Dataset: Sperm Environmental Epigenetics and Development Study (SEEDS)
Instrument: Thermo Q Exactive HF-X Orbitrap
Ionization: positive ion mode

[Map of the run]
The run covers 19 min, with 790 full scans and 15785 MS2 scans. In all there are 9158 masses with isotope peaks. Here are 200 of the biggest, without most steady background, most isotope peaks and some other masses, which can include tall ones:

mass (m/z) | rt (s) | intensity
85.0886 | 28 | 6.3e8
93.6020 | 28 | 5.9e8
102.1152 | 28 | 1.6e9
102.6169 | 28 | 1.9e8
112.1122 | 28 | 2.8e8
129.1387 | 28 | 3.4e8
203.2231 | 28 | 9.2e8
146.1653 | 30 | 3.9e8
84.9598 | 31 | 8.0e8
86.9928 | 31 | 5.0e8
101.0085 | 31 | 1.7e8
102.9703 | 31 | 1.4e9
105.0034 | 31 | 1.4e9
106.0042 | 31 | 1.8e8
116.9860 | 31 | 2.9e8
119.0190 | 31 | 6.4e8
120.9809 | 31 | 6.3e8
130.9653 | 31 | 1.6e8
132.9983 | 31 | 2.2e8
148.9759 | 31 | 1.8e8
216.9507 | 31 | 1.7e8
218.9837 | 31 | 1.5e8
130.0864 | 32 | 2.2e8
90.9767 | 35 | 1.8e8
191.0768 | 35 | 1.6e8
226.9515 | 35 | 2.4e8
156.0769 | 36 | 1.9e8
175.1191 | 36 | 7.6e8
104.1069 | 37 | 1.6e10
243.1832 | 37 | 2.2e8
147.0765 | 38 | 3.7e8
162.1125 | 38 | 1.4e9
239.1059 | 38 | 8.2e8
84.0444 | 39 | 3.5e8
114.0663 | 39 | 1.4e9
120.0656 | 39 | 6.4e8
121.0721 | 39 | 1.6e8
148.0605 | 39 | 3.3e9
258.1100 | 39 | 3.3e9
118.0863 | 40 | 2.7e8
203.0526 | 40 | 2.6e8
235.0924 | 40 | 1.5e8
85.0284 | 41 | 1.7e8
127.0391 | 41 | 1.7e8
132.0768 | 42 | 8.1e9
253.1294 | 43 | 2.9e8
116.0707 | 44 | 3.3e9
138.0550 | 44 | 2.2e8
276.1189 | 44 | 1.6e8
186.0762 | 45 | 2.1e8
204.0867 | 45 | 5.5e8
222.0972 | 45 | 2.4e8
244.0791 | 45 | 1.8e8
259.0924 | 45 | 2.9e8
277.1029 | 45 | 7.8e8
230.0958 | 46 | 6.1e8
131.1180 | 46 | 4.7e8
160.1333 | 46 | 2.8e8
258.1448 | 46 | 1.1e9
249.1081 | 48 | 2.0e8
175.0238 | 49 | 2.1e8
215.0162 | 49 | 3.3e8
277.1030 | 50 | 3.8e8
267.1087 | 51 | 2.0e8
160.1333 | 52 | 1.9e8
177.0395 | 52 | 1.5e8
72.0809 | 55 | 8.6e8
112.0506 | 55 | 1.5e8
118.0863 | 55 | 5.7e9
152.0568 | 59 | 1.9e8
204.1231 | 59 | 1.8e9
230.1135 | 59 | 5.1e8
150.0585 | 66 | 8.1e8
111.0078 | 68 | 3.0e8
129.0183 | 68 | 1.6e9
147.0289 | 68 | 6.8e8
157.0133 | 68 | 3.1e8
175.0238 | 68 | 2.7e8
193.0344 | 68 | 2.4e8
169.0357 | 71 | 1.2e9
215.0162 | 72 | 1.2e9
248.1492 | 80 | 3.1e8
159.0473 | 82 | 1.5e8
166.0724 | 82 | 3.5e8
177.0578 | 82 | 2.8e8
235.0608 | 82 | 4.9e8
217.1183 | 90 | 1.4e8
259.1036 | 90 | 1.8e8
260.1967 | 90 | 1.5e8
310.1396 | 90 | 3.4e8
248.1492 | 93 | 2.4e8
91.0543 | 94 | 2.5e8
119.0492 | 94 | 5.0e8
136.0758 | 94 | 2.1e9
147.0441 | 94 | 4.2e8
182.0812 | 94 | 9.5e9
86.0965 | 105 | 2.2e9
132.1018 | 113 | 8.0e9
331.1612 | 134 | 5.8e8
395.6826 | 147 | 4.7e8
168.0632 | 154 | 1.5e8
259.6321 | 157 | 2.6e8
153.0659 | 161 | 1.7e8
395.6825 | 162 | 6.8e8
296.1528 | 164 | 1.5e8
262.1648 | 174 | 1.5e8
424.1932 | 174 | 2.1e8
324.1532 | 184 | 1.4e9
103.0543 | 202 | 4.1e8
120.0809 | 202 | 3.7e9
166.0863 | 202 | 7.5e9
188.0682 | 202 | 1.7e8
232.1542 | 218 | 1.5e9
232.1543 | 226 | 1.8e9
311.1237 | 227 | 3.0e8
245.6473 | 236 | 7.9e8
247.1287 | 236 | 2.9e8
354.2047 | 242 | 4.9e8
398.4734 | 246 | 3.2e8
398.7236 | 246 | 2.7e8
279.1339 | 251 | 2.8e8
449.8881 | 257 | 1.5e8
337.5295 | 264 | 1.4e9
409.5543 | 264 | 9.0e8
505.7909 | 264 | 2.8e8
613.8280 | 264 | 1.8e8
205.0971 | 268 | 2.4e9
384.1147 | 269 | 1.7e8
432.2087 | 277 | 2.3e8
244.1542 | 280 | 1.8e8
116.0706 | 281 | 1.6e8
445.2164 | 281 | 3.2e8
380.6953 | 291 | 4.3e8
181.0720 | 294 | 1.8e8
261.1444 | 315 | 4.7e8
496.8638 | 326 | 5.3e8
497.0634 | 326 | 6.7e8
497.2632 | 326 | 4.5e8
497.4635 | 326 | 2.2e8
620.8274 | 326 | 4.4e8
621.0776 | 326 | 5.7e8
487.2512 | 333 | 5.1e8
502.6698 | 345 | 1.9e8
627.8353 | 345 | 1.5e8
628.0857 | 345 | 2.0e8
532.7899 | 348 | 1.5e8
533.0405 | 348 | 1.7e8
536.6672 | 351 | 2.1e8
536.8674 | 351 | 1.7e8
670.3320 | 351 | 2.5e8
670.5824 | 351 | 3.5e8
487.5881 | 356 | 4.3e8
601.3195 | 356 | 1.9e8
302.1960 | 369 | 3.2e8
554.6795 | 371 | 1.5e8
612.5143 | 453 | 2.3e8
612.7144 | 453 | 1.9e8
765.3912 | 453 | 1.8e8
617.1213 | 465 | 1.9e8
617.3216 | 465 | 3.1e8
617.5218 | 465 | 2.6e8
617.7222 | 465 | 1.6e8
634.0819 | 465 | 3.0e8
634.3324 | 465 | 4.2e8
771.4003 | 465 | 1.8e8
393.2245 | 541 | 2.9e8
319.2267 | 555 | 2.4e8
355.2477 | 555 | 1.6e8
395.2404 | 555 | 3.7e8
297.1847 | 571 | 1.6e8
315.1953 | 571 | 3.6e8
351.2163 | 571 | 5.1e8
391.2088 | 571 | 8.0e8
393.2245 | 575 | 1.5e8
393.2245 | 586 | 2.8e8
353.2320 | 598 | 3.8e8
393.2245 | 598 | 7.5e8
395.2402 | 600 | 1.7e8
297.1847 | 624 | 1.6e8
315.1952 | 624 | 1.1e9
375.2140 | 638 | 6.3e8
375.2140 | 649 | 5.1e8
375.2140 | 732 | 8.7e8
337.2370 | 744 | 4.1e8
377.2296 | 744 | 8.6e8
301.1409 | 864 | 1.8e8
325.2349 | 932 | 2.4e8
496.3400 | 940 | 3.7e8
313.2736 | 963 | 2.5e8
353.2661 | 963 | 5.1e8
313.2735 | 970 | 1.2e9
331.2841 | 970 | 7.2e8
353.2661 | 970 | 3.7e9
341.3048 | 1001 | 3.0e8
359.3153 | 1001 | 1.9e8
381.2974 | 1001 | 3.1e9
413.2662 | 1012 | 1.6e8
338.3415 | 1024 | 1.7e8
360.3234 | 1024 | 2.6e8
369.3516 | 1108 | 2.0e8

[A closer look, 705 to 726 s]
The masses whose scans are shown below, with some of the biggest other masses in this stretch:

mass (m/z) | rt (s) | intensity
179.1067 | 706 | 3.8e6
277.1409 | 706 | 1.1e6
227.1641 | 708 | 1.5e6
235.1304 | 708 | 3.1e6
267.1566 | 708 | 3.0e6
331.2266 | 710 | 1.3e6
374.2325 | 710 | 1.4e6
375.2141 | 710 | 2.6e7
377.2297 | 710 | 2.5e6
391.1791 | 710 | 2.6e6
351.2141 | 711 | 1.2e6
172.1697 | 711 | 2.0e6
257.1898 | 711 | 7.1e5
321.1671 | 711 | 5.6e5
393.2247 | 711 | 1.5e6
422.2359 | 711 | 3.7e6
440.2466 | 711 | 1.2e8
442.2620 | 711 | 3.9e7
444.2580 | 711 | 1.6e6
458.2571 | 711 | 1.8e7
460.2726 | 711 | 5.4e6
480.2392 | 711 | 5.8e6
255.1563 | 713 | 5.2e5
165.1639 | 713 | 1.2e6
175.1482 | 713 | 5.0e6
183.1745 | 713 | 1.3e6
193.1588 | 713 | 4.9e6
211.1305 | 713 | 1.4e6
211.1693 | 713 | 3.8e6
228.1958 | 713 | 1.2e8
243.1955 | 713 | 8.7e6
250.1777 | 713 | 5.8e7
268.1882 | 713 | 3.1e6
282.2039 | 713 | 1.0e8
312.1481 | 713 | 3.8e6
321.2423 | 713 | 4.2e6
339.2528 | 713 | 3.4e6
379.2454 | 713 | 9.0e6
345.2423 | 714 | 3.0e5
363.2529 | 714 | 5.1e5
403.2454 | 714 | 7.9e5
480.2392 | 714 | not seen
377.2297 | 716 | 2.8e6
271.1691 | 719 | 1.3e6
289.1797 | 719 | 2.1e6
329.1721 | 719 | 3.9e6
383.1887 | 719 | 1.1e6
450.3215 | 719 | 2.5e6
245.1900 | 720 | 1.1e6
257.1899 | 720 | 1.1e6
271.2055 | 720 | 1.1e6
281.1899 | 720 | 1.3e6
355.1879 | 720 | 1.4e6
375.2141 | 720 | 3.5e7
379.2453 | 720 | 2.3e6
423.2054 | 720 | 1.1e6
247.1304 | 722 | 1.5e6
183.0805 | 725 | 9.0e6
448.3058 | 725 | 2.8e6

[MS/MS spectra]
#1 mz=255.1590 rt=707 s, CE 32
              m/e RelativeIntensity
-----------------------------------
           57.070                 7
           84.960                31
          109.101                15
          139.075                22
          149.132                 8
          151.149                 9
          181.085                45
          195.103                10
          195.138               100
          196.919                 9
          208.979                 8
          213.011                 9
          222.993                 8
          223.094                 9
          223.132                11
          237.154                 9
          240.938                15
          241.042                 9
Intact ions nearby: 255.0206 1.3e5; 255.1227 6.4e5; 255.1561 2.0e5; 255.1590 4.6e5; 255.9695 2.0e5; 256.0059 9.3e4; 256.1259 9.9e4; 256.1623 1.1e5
Losses from the precursor: C2H4O2 to 195.138. Small ions: 151.149 C11H19+, 149.132 C11H17+, 109.101 C8H13+, 57.070 C4H9+. The spectrum may be mixed.

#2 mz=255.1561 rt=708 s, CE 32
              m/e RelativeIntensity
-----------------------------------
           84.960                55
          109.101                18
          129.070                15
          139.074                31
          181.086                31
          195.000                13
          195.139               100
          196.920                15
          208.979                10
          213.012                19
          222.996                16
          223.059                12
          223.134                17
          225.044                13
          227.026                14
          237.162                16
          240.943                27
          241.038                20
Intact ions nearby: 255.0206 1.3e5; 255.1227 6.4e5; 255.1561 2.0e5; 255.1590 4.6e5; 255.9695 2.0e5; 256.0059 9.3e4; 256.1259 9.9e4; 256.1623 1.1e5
No annotation. The spectrum may be mixed.

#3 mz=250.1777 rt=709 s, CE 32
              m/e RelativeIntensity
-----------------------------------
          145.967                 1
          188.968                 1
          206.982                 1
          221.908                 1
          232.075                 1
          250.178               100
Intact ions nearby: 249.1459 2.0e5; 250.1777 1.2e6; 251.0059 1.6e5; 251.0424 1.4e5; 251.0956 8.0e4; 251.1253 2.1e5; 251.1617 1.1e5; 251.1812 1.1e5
Ion formula C13H25NNaO2+; adduct and structure open. Another ion of the same compound would help confirm this.

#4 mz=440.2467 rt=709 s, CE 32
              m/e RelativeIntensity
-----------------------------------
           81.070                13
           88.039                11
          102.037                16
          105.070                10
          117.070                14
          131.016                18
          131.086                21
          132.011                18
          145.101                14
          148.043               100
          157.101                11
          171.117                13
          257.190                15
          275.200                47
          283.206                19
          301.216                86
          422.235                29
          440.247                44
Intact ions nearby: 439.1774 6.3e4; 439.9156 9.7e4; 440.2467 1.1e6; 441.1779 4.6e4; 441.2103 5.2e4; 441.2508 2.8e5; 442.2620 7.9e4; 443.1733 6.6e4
Ion formula C23H38NO5S+; adduct and structure open.
Assigned peaks: 440.247 precursor | 422.235 C23H36NO4S+ (H2O lost) | 301.216 C20H29O2+ (C3H9NO3S lost) | 283.206 C20H27O+ | 275.200 C18H27O2+ (C5H11NO3S lost) | 257.190 C18H25O+ (C5H13NO4S lost) | 171.117 C13H15+ | 157.101 C12H13+ | 148.043 C5H10NO2S+ | 145.101 C11H13+ | 132.011 C4H6NO2S+ | 131.086 C10H11+ | 131.016 C5H7O2S+ | 117.070 C9H9+ | 105.070 C8H9+ | 102.037 C4H8NS+ | 88.039 C3H6NO2+ | 81.070 C6H9+

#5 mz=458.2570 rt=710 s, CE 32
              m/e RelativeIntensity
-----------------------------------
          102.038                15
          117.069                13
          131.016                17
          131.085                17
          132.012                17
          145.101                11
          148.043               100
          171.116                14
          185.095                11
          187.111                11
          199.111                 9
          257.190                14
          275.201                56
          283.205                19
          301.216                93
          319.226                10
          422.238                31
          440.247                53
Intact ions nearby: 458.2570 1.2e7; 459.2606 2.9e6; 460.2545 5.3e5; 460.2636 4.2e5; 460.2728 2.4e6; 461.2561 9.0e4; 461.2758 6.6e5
C23H40NO6S+; most likely C23H39NO6S as [M+H]+. No structure assigned.
Assigned peaks: 440.247 C23H38NO5S+ (H2O lost) | 301.216 C20H29O2+ | 283.205 C20H27O+ | 275.201 C18H27O2+ (C5H13NO4S lost) | 257.190 C18H25O+ | 199.111 C14H15O+ | 187.111 C13H15O+ | 185.095 C13H13O+ | 171.116 C13H15+ | 148.043 C5H10NO2S+ | 145.101 C11H13+ | 132.012 C4H6NO2S+ | 131.085 C10H11+ | 131.016 C5H7O2S+ | 117.069 C9H9+ | 102.038 C4H8NS+
Structure candidates for C23H39NO6S [M+H]+, most likely first: 10% eLTB3, CCCCCC=CCC(O)CC=CC=CC(SCC(N)C(=O)O)C(O)CCCC(=O)O | 90% none of these

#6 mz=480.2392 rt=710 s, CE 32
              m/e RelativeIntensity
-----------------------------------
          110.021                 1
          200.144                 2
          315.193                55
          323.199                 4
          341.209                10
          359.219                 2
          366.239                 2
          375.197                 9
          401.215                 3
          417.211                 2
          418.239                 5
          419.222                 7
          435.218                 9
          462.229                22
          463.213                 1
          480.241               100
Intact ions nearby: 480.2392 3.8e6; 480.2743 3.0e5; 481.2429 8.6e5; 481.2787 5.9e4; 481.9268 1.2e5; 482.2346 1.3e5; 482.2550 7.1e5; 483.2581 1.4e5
Appears at about the same time as scan 5, and the two masses fit one molecule, C23H39NO6S, as [M+H]+ there and [M+Na]+ here. That would make the ion C23H39NNaO6S+.
Assigned peaks: 480.241 precursor | 462.229 C23H37NNaO5S+ (H2O lost) | 435.218 C22H36NaO5S+ (CH3NO lost) | 419.222 C22H36NaO4S+ (CH3NO2 lost) | 418.239 C22H37NNaO3S+ (CH2O3 lost) | 375.197 C20H32NaO3S+ (C3H7NO3 lost) | 359.219 C20H32NaO4+ (C3H7NO2S lost) | 341.209 C20H30NaO3+ (C3H9NO3S lost) | 315.193 C18H28NaO3+ (C5H11NO3S lost) | 200.144 C14H18N+

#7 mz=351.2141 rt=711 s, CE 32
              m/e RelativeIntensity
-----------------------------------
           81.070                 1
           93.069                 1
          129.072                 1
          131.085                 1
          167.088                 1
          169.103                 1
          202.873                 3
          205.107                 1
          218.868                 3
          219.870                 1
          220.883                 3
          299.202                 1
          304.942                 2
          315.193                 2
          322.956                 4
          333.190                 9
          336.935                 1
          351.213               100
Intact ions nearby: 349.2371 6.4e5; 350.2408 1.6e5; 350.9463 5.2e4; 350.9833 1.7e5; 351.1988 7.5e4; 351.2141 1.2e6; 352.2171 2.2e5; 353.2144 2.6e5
Tentative composition C18H32NaO5+. This scan alone may not settle the call.

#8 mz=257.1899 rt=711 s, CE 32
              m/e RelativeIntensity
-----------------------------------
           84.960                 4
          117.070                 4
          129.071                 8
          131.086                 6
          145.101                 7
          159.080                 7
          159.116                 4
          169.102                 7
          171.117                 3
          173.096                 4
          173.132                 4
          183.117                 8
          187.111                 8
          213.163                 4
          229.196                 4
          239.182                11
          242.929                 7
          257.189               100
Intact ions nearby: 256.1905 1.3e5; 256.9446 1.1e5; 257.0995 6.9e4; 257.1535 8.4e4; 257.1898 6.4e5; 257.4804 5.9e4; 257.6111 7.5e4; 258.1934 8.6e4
Comes out with scan 5, whose fragments include this mass, so it may be a piece broken off in the ion source. Without that clue: Ion formula C18H25O+; adduct and structure open.
Assigned peaks: 257.189 precursor | 213.163 C16H21+ (C2H4O lost) | 183.117 C14H15+ (C4H10O lost) | 173.132 C13H17+ (C5H8O lost) | 173.096 C12H13O+ (C6H12 lost) | 171.117 C13H15+ (C5H10O lost) | 169.102 C13H13+ (C5H12O lost) | 159.116 C12H15+ (C6H10O lost) | 159.080 C11H11O+ (C7H14 lost) | 145.101 C11H13+ (C7H12O lost) | 131.086 C10H11+ (C8H14O lost) | 129.071 C10H9+ (C8H16O lost) | 117.070 C9H9+ (C9H16O lost)

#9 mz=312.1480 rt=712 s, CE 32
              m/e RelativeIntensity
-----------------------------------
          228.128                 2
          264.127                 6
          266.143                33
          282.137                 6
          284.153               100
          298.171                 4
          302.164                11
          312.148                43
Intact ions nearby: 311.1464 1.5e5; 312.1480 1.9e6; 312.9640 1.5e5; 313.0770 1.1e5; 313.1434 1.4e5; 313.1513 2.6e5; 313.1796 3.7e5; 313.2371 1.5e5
Likely calcium adduct ion: CaC14H26NO4+.

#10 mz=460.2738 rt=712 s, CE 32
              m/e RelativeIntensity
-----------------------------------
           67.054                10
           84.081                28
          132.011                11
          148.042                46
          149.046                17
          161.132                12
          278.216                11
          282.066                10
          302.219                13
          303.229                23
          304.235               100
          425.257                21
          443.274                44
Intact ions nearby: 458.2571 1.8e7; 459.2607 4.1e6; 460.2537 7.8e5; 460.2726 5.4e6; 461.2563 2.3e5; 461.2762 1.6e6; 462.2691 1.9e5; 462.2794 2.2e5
Small ions: 161.132 C12H17+, 84.081 C5H10N+. Possible markers: 84.081 (lysine or pipecolate immonium).

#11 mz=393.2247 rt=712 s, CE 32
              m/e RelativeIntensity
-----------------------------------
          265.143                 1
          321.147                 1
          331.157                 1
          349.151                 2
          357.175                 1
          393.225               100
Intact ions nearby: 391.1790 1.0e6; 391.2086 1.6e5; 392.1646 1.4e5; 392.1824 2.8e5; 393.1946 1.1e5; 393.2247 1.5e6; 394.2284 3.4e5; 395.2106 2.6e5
Tentative composition C20H34NaO6+.

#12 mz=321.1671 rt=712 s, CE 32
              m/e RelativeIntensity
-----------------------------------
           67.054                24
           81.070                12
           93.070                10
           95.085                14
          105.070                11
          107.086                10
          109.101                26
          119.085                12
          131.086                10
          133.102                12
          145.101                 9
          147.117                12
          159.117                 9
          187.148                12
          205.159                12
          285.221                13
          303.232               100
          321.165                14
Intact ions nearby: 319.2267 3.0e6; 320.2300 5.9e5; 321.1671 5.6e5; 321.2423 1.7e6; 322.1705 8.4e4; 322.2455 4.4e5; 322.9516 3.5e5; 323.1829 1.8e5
Tentative composition C16H26NaO5+. This scan alone may not settle the call. The spectrum may be mixed.
Assigned peaks: 321.165 precursor | 205.159 C14H21O+ (C2H5NaO4 lost) | 187.148 C14H19+ | 159.117 C12H15+ | 147.117 C11H15+ (C5H11NaO5 lost) | 145.101 C11H13+ | 133.102 C10H13+ (C6H13NaO5 lost) | 131.086 C10H11+ | 119.085 C9H11+ | 109.101 C8H13+ | 107.086 C8H11+ | 105.070 C8H9+ | 95.085 C7H11+ | 93.070 C7H9+ | 81.070 C6H9+ | 67.054 C5H7+

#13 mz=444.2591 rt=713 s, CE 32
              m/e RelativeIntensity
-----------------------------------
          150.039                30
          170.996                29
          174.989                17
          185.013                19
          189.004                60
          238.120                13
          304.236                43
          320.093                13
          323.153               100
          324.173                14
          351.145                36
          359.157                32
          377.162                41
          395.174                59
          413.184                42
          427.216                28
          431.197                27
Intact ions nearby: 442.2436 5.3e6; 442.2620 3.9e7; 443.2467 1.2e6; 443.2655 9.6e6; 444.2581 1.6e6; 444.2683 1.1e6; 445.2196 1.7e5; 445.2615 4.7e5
Tentative composition C23H40NO5S+. The selected precursor is its M+2 isotope peak.

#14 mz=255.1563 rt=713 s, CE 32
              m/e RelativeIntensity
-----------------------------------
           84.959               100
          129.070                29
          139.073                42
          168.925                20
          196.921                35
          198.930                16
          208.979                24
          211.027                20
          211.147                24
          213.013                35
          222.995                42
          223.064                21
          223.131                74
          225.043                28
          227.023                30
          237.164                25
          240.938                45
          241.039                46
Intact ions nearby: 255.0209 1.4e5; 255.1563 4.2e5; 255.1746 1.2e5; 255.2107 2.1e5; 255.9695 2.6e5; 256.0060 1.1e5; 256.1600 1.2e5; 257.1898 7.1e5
Losses from the precursor: CH4O to 223.131. The spectrum may be mixed.

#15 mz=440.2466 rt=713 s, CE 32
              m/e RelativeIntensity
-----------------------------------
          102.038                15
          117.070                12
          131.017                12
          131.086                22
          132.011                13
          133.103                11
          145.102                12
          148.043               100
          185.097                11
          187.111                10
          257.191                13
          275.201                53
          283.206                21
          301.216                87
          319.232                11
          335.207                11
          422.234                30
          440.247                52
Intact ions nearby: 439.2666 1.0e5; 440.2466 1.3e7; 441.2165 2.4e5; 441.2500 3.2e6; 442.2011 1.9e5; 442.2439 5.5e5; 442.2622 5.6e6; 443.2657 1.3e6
Appears at about the same time as scan 5, and together they fit one molecule, C23H39NO6S, as [M+H]+ there and [M+H-H2O]+ here. So this ion is probably C23H38NO5S+.
Assigned peaks: 440.247 precursor | 319.232 C17H35O3S+ (C6H3NO2 lost) | 301.216 C20H29O2+ (C3H9NO3S lost) | 283.206 C20H27O+ | 275.201 C18H27O2+ (C5H11NO3S lost) | 257.191 C18H25O+ (C5H13NO4S lost) | 187.111 C13H15O+ | 185.097 C13H13O+ | 148.043 C5H10NO2S+ | 132.011 C4H6NO2S+ | 131.086 C10H11+ | 131.017 C5H7O2S+ | 117.070 C9H9+ | 102.038 C4H8NS+

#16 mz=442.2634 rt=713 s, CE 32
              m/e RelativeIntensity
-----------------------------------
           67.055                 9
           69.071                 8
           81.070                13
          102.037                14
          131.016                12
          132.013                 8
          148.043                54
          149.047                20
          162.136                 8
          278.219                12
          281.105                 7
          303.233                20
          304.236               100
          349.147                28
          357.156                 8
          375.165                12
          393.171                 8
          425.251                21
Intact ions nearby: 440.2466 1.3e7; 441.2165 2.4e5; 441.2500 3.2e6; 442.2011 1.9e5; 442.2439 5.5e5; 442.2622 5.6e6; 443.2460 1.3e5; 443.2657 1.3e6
Ion formula C23H40NO5S+; adduct and structure open. This scan alone may not settle the call. Much of the strong signal is not assigned to this ion.

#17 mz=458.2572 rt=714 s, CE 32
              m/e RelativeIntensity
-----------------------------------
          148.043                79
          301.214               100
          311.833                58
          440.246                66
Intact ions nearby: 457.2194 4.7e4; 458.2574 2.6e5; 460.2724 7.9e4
Tentative composition C23H40NO6S+.

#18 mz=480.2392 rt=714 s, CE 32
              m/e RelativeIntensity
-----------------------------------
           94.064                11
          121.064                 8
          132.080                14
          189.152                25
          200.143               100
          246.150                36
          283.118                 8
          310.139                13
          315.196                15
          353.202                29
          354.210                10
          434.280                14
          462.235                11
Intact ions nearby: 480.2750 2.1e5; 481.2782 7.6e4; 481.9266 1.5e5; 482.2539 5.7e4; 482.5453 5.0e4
C23H39NNaO6S+; most likely C23H39NO6S as [M+Na]+. No structure assigned. This scan alone may not settle the call.
Assigned peaks: 354.210 C19H32NO3S+ (C4H7NaO3 lost) | 353.202 C19H31NO3S+• | 283.118 C14H19O6+ (C9H20NNaS lost) | 246.150 C15H20NO2+ | 200.143 C14H18N+ | 189.152 C13H19N+• | 132.080 C9H10N+ | 121.064 C8H9O+

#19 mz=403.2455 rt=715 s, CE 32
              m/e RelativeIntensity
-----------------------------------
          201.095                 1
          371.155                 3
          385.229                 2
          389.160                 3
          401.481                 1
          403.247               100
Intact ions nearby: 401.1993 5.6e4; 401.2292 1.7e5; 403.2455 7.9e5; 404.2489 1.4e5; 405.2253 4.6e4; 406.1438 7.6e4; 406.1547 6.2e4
Tentative composition C22H36NaO5+.

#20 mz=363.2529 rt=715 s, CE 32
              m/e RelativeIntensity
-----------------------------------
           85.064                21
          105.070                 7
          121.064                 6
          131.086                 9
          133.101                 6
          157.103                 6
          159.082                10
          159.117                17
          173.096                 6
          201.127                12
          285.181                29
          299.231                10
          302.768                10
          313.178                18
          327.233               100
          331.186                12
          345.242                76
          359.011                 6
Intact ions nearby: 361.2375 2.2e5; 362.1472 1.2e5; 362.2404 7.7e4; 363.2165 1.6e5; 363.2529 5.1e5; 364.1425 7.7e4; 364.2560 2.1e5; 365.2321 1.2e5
Tentative composition C22H35O4+. This scan alone may not settle the call.
Assigned peaks: 345.242 C22H33O3+ (H2O lost) | 327.233 C22H31O2+ (2 H2O lost) | 201.127 C14H17O+ (C8H18O3 lost) | 173.096 C12H13O+ (C10H22O3 lost) | 159.117 C12H15+ | 133.101 C10H13+ | 131.086 C10H11+ | 105.070 C8H9+ | 85.064 C5H9O+

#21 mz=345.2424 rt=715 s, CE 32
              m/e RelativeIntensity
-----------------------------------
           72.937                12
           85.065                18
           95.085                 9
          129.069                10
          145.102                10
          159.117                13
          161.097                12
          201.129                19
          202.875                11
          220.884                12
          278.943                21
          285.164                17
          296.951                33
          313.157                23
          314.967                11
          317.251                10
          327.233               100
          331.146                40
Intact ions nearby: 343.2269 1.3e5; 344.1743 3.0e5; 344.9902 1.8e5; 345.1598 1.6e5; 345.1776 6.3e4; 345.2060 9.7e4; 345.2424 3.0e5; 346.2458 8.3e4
Comes out with scan 20, which has this ion among its fragments, so it may be a piece formed before the scan. From this scan alone: Ion formula C22H33O3+; adduct and structure open. The spectrum may be mixed.

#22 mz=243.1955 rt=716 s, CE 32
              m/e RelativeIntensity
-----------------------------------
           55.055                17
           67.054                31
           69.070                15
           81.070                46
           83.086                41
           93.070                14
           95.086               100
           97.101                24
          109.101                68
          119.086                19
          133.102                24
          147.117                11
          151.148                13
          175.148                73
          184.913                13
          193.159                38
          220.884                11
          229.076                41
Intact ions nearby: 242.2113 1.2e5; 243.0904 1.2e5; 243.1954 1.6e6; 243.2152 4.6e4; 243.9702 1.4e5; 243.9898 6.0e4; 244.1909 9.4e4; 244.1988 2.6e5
Ion formula C14H27O3+; adduct and structure open.
Assigned peaks: 193.159 C13H21O+ | 175.148 C13H19+ | 151.148 C11H19+ (C3H8O3 lost) | 147.117 C11H15+ | 133.102 C10H13+ | 119.086 C9H11+ | 109.101 C8H13+ (C6H14O3 lost) | 97.101 C7H13+ (C7H14O3 lost) | 95.086 C7H11+ (C7H16O3 lost) | 93.070 C7H9+ | 83.086 C6H11+ (C8H16O3 lost) | 81.070 C6H9+ (C8H18O3 lost) | 69.070 C5H9+ (C9H18O3 lost) | 67.054 C5H7+ (C9H20O3 lost) | 55.055 C4H7+ (C10H20O3 lost)

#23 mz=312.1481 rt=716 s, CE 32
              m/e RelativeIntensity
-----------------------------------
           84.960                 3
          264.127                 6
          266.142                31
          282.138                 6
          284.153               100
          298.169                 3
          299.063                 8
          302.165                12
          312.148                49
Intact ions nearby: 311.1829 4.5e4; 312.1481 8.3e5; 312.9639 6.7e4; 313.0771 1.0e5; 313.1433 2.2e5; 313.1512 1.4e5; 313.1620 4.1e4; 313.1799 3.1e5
Likely calcium adduct ion: CaC14H26NO4+.

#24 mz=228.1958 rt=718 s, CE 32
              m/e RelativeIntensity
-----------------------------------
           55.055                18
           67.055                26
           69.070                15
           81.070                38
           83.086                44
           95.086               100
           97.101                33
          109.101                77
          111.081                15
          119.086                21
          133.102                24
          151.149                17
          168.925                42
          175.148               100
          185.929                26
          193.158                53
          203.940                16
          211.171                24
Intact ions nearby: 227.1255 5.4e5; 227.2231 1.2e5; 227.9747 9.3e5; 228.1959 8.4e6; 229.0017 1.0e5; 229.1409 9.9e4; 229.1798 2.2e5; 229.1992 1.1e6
Ion formula C13H26NO2+; adduct and structure open. Likely class: Fatty Acyls.
Assigned peaks: 193.158 C13H21O+ (H2O + NH3 lost) | 175.148 C13H19+ (2 H2O + NH3 lost) | 133.102 C10H13+ | 119.086 C9H11+ | 111.081 C7H11O+ (C6H15NO lost) | 109.101 C8H13+ (C5H13NO2 lost) | 97.101 C7H13+ (C6H13NO2 lost) | 95.086 C7H11+ (C6H15NO2 lost) | 83.086 C6H11+ (C7H15NO2 lost) | 81.070 C6H9+ (C7H17NO2 lost) | 69.070 C5H9+ (C8H17NO2 lost) | 67.055 C5H7+ (C8H19NO2 lost) | 55.055 C4H7+ (C9H19NO2 lost)

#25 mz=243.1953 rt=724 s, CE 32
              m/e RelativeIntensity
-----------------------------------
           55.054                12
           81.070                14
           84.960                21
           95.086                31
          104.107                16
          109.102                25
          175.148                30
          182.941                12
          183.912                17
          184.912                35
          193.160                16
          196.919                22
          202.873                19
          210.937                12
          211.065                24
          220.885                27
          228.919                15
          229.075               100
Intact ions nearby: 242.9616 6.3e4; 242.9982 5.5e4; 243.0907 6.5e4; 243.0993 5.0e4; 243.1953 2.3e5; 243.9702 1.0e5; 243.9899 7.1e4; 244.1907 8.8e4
Ion formula C14H27O3+; adduct and structure open. This scan alone may not settle the call. Much of the strong signal is not assigned to this ion. The spectrum may be mixed.

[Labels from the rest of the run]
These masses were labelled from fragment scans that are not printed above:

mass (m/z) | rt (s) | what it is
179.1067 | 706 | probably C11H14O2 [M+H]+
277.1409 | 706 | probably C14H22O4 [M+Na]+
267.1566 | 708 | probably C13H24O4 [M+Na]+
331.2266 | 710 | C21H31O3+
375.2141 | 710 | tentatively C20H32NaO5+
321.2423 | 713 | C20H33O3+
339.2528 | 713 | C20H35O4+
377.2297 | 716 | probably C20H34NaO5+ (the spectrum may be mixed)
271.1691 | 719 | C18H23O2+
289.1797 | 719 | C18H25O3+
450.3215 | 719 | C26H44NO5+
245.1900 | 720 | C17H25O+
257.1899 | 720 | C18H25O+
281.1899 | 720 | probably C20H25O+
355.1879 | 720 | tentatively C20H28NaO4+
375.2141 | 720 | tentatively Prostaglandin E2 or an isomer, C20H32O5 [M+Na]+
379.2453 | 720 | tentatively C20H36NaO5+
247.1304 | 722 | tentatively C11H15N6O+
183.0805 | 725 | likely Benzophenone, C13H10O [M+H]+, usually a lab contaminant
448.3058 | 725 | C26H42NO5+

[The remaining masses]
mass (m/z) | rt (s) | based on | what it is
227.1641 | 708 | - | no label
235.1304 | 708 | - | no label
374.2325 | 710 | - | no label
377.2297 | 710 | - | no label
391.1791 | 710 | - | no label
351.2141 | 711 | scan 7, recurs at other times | tentatively C18H32NaO5+ (perhaps background, or a peak's tail)
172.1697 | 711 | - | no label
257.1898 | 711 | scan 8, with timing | C18H25O+, probably an in-source fragment of the molecule that gives 458.2571 (C23H39NO6S)
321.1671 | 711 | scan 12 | tentatively C16H26NaO5+ (the spectrum may be mixed)
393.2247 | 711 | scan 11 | tentatively C20H34NaO6+
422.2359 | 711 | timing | probably [M+H-2H2O]+ of the molecule that gives 458.2571 (C23H39NO6S)
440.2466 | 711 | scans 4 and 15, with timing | probably [M+H-H2O]+ of the molecule that gives 458.2571 (C23H39NO6S)
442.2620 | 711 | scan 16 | probably C23H40NO5S+ (the spectrum may be mixed)
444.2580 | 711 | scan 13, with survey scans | probably an isotope peak of 442.2620
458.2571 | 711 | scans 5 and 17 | probably C23H39NO6S [M+H]+
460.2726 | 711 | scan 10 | no label
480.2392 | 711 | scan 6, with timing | probably [M+Na]+ of the molecule that gives 458.2571 (C23H39NO6S)
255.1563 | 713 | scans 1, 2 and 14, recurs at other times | no label (perhaps background, or a peak's tail)
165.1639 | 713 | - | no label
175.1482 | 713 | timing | probably [M+H-2H2O]+ of the molecule that gives 228.1958 (C13H22O2)
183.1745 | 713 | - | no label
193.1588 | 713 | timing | probably [M+H-H2O]+ of the molecule that gives 228.1958 (C13H22O2)
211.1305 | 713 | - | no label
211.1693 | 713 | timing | probably [M+H]+ of the molecule that gives 228.1958 (C13H22O2)
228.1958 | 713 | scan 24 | C13H26NO2+, which with 211.1693, 193.1588 and 175.1482 fits [M+NH4]+ of C13H22O2
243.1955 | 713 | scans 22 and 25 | C14H27O3+
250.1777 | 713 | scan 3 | probably C13H25NNaO2+
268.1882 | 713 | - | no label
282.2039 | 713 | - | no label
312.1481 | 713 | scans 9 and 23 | probably a calcium adduct ion
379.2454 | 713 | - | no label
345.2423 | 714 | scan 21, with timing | C22H33O3+, probably an in-source fragment of the molecule that gives 363.2529 (tentatively C22H35O4+)
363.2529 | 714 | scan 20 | tentatively C22H35O4+
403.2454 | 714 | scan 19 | tentatively C22H36NaO5+
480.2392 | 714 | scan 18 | probably C23H39NO6S [M+Na]+ (not in the survey scan, so doubtful)
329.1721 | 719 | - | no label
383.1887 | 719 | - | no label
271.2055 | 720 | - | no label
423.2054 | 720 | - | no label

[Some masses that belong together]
- At 711 s, 5 masses probably come from one molecule, C23H39NO6S: 458.2571 [M+H]+, 480.2392 [M+Na]+, 440.2466 [M+H-H2O]+, 422.2359 [M+H-2H2O]+ and 257.1898 fragment.
- At 713 s, 4 masses probably come from one molecule, C13H22O2: 228.1958 [M+NH4]+, 211.1693 [M+H]+, 193.1588 [M+H-H2O]+ and 175.1482 [M+H-2H2O]+.